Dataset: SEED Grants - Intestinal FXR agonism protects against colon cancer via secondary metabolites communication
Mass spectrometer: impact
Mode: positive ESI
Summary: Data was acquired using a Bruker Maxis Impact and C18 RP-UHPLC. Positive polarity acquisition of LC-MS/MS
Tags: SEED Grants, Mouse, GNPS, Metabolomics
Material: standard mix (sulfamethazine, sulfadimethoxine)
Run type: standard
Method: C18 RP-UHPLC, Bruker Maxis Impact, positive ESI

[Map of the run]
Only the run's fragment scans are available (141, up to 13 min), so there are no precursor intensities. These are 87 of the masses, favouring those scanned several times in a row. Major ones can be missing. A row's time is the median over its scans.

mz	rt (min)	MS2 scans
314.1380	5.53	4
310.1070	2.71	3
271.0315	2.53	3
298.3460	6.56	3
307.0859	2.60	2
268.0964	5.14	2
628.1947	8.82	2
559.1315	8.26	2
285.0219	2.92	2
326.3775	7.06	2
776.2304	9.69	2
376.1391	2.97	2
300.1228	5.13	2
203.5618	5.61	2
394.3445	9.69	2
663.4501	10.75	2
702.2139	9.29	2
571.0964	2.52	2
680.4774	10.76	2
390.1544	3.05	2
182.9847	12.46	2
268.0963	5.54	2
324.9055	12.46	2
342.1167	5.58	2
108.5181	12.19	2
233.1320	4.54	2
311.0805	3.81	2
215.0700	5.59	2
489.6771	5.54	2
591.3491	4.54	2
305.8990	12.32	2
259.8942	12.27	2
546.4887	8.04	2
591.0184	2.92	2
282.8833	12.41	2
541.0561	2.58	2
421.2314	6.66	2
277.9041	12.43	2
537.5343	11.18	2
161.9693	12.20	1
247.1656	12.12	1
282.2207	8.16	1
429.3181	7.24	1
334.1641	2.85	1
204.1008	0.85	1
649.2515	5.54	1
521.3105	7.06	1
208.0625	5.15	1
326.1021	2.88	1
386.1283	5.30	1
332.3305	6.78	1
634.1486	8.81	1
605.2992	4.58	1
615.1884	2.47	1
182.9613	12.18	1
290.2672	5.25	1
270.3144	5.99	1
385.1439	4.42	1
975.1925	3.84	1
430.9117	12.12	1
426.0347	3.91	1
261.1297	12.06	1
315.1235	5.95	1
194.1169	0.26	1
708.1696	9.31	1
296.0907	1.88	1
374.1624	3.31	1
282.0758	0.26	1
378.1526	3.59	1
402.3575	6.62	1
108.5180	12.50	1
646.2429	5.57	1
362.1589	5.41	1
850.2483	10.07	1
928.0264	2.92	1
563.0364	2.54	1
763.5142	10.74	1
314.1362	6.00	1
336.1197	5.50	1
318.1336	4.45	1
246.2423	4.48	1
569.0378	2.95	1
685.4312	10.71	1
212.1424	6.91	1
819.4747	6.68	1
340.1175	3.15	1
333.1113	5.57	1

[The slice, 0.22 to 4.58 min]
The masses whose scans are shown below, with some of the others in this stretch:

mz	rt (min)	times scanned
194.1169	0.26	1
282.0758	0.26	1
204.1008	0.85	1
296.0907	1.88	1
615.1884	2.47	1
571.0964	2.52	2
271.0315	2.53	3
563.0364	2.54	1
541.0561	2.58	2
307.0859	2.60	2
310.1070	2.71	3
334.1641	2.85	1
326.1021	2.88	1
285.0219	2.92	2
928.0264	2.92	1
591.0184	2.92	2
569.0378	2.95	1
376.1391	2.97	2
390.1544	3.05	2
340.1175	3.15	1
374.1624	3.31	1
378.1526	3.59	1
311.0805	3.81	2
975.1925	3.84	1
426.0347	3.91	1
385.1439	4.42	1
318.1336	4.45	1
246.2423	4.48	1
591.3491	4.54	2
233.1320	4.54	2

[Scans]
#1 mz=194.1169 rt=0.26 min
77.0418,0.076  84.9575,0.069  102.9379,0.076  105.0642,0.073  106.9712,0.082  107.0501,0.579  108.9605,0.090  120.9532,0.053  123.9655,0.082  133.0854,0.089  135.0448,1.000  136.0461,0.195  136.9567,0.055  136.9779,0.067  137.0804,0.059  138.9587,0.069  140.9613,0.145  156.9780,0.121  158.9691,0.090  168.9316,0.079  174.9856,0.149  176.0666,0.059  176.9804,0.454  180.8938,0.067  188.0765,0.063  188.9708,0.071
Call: Composition C11H16NO2+; not identified further.

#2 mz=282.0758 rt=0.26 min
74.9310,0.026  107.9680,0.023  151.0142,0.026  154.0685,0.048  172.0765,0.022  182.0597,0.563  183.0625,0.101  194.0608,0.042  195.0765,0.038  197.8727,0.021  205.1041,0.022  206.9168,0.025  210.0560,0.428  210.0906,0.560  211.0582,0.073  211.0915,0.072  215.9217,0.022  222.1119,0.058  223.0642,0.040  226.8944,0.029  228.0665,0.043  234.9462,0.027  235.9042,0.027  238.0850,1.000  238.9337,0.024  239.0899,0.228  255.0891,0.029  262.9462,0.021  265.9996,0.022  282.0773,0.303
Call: Ion formula probably C16H12NO4+. This scan alone may not settle the call. Estimated probability 0.79.
Assigned peaks: 282.0773 C16H12NO4+ (precursor); 238.0850 C15H12NO2+; 210.0906 C14H12NO+; 182.0597 C12H8NO+

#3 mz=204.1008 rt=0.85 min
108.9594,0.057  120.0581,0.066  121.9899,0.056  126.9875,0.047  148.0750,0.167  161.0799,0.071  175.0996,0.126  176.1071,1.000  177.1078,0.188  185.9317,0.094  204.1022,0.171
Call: Losses from the precursor: CO to 176.1071. Candidate ion formulas, none certain: C12H14NO2+ 0.60. If right, neutral C12H13NO2, [M+H]+. Assuming C12H14NO2+: assigned product ions: 176.1071 C11H14NO+, 148.0750 C9H10NO+. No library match.

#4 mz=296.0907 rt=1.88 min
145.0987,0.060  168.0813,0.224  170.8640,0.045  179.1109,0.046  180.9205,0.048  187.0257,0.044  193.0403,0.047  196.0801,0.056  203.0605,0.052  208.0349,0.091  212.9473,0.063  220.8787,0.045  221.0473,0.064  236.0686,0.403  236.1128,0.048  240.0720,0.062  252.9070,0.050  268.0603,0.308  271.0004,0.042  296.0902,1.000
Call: Ion formula probably C17H14NO4+. This scan alone may not settle the call.

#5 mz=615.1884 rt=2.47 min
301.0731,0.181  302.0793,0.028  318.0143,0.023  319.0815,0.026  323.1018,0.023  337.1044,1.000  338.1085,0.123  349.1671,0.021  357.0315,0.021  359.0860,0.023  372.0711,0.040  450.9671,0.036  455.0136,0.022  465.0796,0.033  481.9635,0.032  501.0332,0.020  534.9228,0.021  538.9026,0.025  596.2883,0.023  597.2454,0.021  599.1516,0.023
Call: No formula scored well. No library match.

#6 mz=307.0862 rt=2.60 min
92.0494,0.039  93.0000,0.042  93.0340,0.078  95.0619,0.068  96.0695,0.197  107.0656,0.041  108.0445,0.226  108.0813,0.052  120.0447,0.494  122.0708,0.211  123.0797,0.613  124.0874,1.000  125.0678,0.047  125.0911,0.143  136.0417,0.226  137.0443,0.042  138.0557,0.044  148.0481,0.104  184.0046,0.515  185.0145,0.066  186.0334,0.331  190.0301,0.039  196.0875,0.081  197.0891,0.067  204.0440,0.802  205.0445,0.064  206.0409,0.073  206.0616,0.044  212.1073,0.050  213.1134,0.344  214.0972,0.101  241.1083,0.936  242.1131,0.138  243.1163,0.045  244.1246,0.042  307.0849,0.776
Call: [M+H]+ of C13H14N4O3S, probably Cc1cc(C)nc(NS(=O)(=O)c2ccc(NC=O)cc2)n1. Estimated probability 0.71. Likely class: Benzene and substituted derivatives.
Assigned peaks: 307.0849 C13H15N4O3S+ (precursor); 241.1083 C13H13N4O+; 214.0972 C12H12N3O+; 213.1134 C12H13N4+; 204.0440 C6H10N3O3S+; 196.0875 C12H10N3+; 186.0334 C6H8N3O2S+ (piece *S(=O)(=O)Nc1nc(C)cc(C)n1); 184.0046 C5H4N4O2S+•; 138.0557 C7H8NO2+; 136.0417 C4H10NO2S+; 124.0874 C6H10N3+ (piece *Nc1nc(C)cc(C)n1); 123.0797 C8H11O+; 122.0708 C6H8N3+ (piece *Nc1nc(C)cc(C)n1); 120.0447 C7H6NO+ (piece *c1ccc(NC=O)cc1); 108.0813 C7H10N+; 108.0445 C6H6NO+; 93.0340 C6H5O+; 93.0000 C2H5O2S+
Possible structures for C13H14N4O3S [M+H]+ (probability): Cc1cc(C)nc(NS(=O)(=O)c2ccc(NC=O)cc2)n1: 71%; other: 29%

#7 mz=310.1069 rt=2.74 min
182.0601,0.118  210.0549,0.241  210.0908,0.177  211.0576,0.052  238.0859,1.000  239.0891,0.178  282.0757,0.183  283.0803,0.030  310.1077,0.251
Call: Ion formula probably C18H16NO4+. Estimated probability 0.58.
Assigned peaks: 310.1077 C18H16NO4+ (precursor); 282.0757 C16H12NO4+; 238.0859 C15H12NO2+; 210.0908 C14H12NO+; 210.0549 C13H8NO2+; 182.0601 C12H8NO+

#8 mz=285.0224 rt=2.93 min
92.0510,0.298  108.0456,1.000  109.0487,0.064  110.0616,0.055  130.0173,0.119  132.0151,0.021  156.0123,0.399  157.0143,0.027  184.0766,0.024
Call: [M+H]+ of C10H9ClN4O2S, probably Sulfachloropyridazine, Nc1ccc(S(=O)(=O)Nc2ccc(Cl)nn2)cc1.

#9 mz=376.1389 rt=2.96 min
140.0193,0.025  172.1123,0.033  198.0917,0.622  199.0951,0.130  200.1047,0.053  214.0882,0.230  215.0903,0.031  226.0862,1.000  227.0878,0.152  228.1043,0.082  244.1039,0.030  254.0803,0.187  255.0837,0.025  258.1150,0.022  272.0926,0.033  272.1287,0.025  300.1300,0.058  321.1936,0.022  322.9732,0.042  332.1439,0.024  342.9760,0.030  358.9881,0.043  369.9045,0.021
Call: Ion C19H22NO7+, likely [M+H]+ of C19H21NO7; structure open. Estimated probability 0.85.
Assigned peaks: 254.0803 C15H12NO3+; 226.0862 C14H12NO2+; 198.0917 C13H12NO+

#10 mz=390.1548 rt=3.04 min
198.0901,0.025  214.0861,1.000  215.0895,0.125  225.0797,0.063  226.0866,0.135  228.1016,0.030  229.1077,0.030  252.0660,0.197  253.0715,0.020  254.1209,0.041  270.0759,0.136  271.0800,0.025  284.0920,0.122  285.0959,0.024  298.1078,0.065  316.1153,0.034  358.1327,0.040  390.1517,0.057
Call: Ion C20H24NO7+, likely [M+H]+ of C20H23NO7; structure open. Estimated probability 0.75.
Assigned peaks: 390.1517 C20H24NO7+ (precursor); 298.1078 C17H16NO4+; 284.0920 C16H14NO4+; 270.0759 C15H12NO4+; 226.0866 C14H12NO2+; 214.0861 C13H12NO2+

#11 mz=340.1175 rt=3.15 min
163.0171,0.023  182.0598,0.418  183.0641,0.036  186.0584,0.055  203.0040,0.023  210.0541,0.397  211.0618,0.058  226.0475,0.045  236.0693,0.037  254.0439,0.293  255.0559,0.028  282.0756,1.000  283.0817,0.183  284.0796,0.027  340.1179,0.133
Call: Ion formula probably C19H18NO5+. Estimated probability 0.73.
Assigned peaks: 340.1179 C19H18NO5+ (precursor); 282.0756 C16H12NO4+; 254.0439 C14H8NO4+; 210.0541 C13H8NO2+; 182.0598 C12H8NO+

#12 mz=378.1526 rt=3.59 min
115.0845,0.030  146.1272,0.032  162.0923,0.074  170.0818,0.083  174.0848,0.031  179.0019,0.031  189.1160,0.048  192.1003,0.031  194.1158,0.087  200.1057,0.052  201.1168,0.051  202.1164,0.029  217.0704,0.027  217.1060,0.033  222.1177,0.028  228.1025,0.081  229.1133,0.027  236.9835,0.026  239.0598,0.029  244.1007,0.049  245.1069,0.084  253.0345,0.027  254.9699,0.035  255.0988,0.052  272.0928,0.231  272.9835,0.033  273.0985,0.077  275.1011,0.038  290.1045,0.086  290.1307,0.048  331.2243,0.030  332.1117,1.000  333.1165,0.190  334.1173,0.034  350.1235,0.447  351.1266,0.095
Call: Losses from the precursor: C2H6O to 332.1117. Low-mass fragments fit 170.0818 C8H12NO3+. No formula scored well. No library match.

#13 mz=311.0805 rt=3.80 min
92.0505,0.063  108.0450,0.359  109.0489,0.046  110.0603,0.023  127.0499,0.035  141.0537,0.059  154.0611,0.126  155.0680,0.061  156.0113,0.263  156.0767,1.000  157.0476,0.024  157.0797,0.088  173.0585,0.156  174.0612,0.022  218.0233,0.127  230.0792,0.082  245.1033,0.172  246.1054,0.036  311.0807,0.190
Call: [M+H]+ of C12H14N4O4S, probably Sulfadimethoxine, COc1cc(NS(=O)(=O)c2ccc(N)cc2)nc(OC)n1. Estimated probability 0.79. Likely class: Benzene and substituted derivatives.
Assigned peaks: 311.0807 C12H15N4O4S+ (precursor); 245.1033 C12H13N4O2+; 218.0233 C6H8N3O4S+ (piece *S(=O)(=O)Nc1cc(OC)nc(OC)n1); 156.0767 C6H10N3O2+ (piece *Nc1cc(OC)nc(OC)n1); 156.0113 C6H6NO2S+ (piece *S(=O)(=O)c1ccc(N)cc1); 154.0611 C6H8N3O2+ (piece *Nc1cc(OC)nc(OC)n1); 141.0537 C7H9O3+; 108.0450 C6H6NO+
Possible structures for C12H14N4O4S [M+H]+ (probability): Sulfadimethoxine, COc1cc(NS(=O)(=O)c2ccc(N)cc2)nc(OC)n1: 79%; sulphamoprine, COc1cc(OC)nc(NS(=O)(=O)c2ccc(N)cc2)n1: 9%; Sulfadoxine, COc1ncnc(NS(=O)(=O)c2ccc(N)cc2)c1OC: 5%; other: 7%

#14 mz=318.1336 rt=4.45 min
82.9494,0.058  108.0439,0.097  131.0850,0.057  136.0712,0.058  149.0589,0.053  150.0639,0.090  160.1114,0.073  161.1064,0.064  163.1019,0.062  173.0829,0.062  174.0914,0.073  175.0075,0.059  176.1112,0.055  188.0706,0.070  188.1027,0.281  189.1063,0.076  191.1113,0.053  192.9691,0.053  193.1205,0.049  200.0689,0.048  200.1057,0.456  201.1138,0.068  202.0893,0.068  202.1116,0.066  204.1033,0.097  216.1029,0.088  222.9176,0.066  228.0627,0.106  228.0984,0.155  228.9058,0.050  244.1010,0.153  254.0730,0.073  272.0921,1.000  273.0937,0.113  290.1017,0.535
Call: Ion C17H20NO5+, likely [M+H]+ of C17H19NO5; structure open. Estimated probability 0.79.
Assigned peaks: 290.1017 C15H16NO5+; 272.0921 C15H14NO4+; 228.0984 C11H16O5+•; 200.1057 C13H14NO+; 188.0706 C11H10NO2+; 174.0914 C11H12NO+; 160.1114 C11H14N+; 149.0589 C9H9O2+; 131.0850 C10H11+; 108.0439 C6H6NO+
Possible structures for C17H19NO5 [M+H]+ (probability): CCOC(=O)c1c(C)nc(C)c(C(=O)OCC)c1-c1ccco1: 7%; CCOC(=O)C1=C(C)NC(=Cc2ccc(O)c(OCC)c2)C1=O: 3%; CCOC(=O)C1=C(O)C(=Cc2cc(OC)ccc2OC)N=C1C: 3%; other: 87%

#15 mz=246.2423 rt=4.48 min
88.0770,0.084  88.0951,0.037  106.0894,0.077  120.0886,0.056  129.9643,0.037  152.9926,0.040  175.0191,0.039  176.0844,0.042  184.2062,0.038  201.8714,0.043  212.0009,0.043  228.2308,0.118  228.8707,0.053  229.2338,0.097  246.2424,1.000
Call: Composition C14H32NO2+; not identified further.

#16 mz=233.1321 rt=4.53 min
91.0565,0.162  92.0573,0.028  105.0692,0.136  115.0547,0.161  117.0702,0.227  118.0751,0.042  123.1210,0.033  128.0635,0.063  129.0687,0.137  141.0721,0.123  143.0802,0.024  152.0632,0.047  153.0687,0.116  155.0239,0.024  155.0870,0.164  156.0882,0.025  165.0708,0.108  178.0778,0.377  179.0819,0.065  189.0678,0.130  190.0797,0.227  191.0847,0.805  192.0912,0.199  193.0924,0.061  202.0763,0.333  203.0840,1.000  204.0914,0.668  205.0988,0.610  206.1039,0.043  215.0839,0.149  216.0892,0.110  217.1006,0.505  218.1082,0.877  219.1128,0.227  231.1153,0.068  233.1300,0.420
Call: Ion formula probably C18H17+. This spectrum alone may not be enough to confirm it.

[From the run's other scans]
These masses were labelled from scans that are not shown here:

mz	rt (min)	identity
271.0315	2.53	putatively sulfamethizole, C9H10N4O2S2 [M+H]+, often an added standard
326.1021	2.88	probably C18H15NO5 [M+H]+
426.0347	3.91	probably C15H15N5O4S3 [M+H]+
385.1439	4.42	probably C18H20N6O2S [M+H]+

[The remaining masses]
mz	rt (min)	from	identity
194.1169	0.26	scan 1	probably C11H16NO2+
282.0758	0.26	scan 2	tentatively C16H12NO4+
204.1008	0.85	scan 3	no label
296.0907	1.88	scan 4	tentatively C17H14NO4+
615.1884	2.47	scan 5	no label
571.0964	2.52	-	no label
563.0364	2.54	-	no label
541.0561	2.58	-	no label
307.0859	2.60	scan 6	likely Cc1cc(C)nc(NS(=O)(=O)c2ccc(NC=O)cc2)n1, C13H14N4O3S [M+H]+
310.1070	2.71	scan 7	tentatively C18H16NO4+
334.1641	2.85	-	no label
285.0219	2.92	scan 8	likely Sulfachloropyridazine, C10H9ClN4O2S [M+H]+, often an added standard
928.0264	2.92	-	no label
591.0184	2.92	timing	probably [2M+Na]+ of the molecule that gives 285.0219 (likely Sulfachloropyridazine), often an added standard
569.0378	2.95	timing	probably [2M+H]+ of the molecule that gives 285.0219 (likely Sulfachloropyridazine), often an added standard
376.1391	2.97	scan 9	probably C19H21NO7 [M+H]+
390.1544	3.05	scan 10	probably C20H23NO7 [M+H]+
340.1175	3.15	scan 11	tentatively C19H18NO5+
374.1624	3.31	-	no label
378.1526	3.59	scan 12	no label
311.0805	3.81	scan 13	likely Sulfadimethoxine, C12H14N4O4S [M+H]+, often an added standard
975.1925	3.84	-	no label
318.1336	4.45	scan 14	probably C17H19NO5 [M+H]+
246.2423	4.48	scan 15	probably C14H32NO2+
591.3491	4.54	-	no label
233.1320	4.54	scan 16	tentatively C18H17+

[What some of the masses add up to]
- At 2.92 min, 3 masses probably come from one molecule, likely Sulfachloropyridazine (C10H9ClN4O2S), often an added standard: 285.0219 [M+H]+, 569.0378 [2M+H]+ and 591.0184 [2M+Na]+.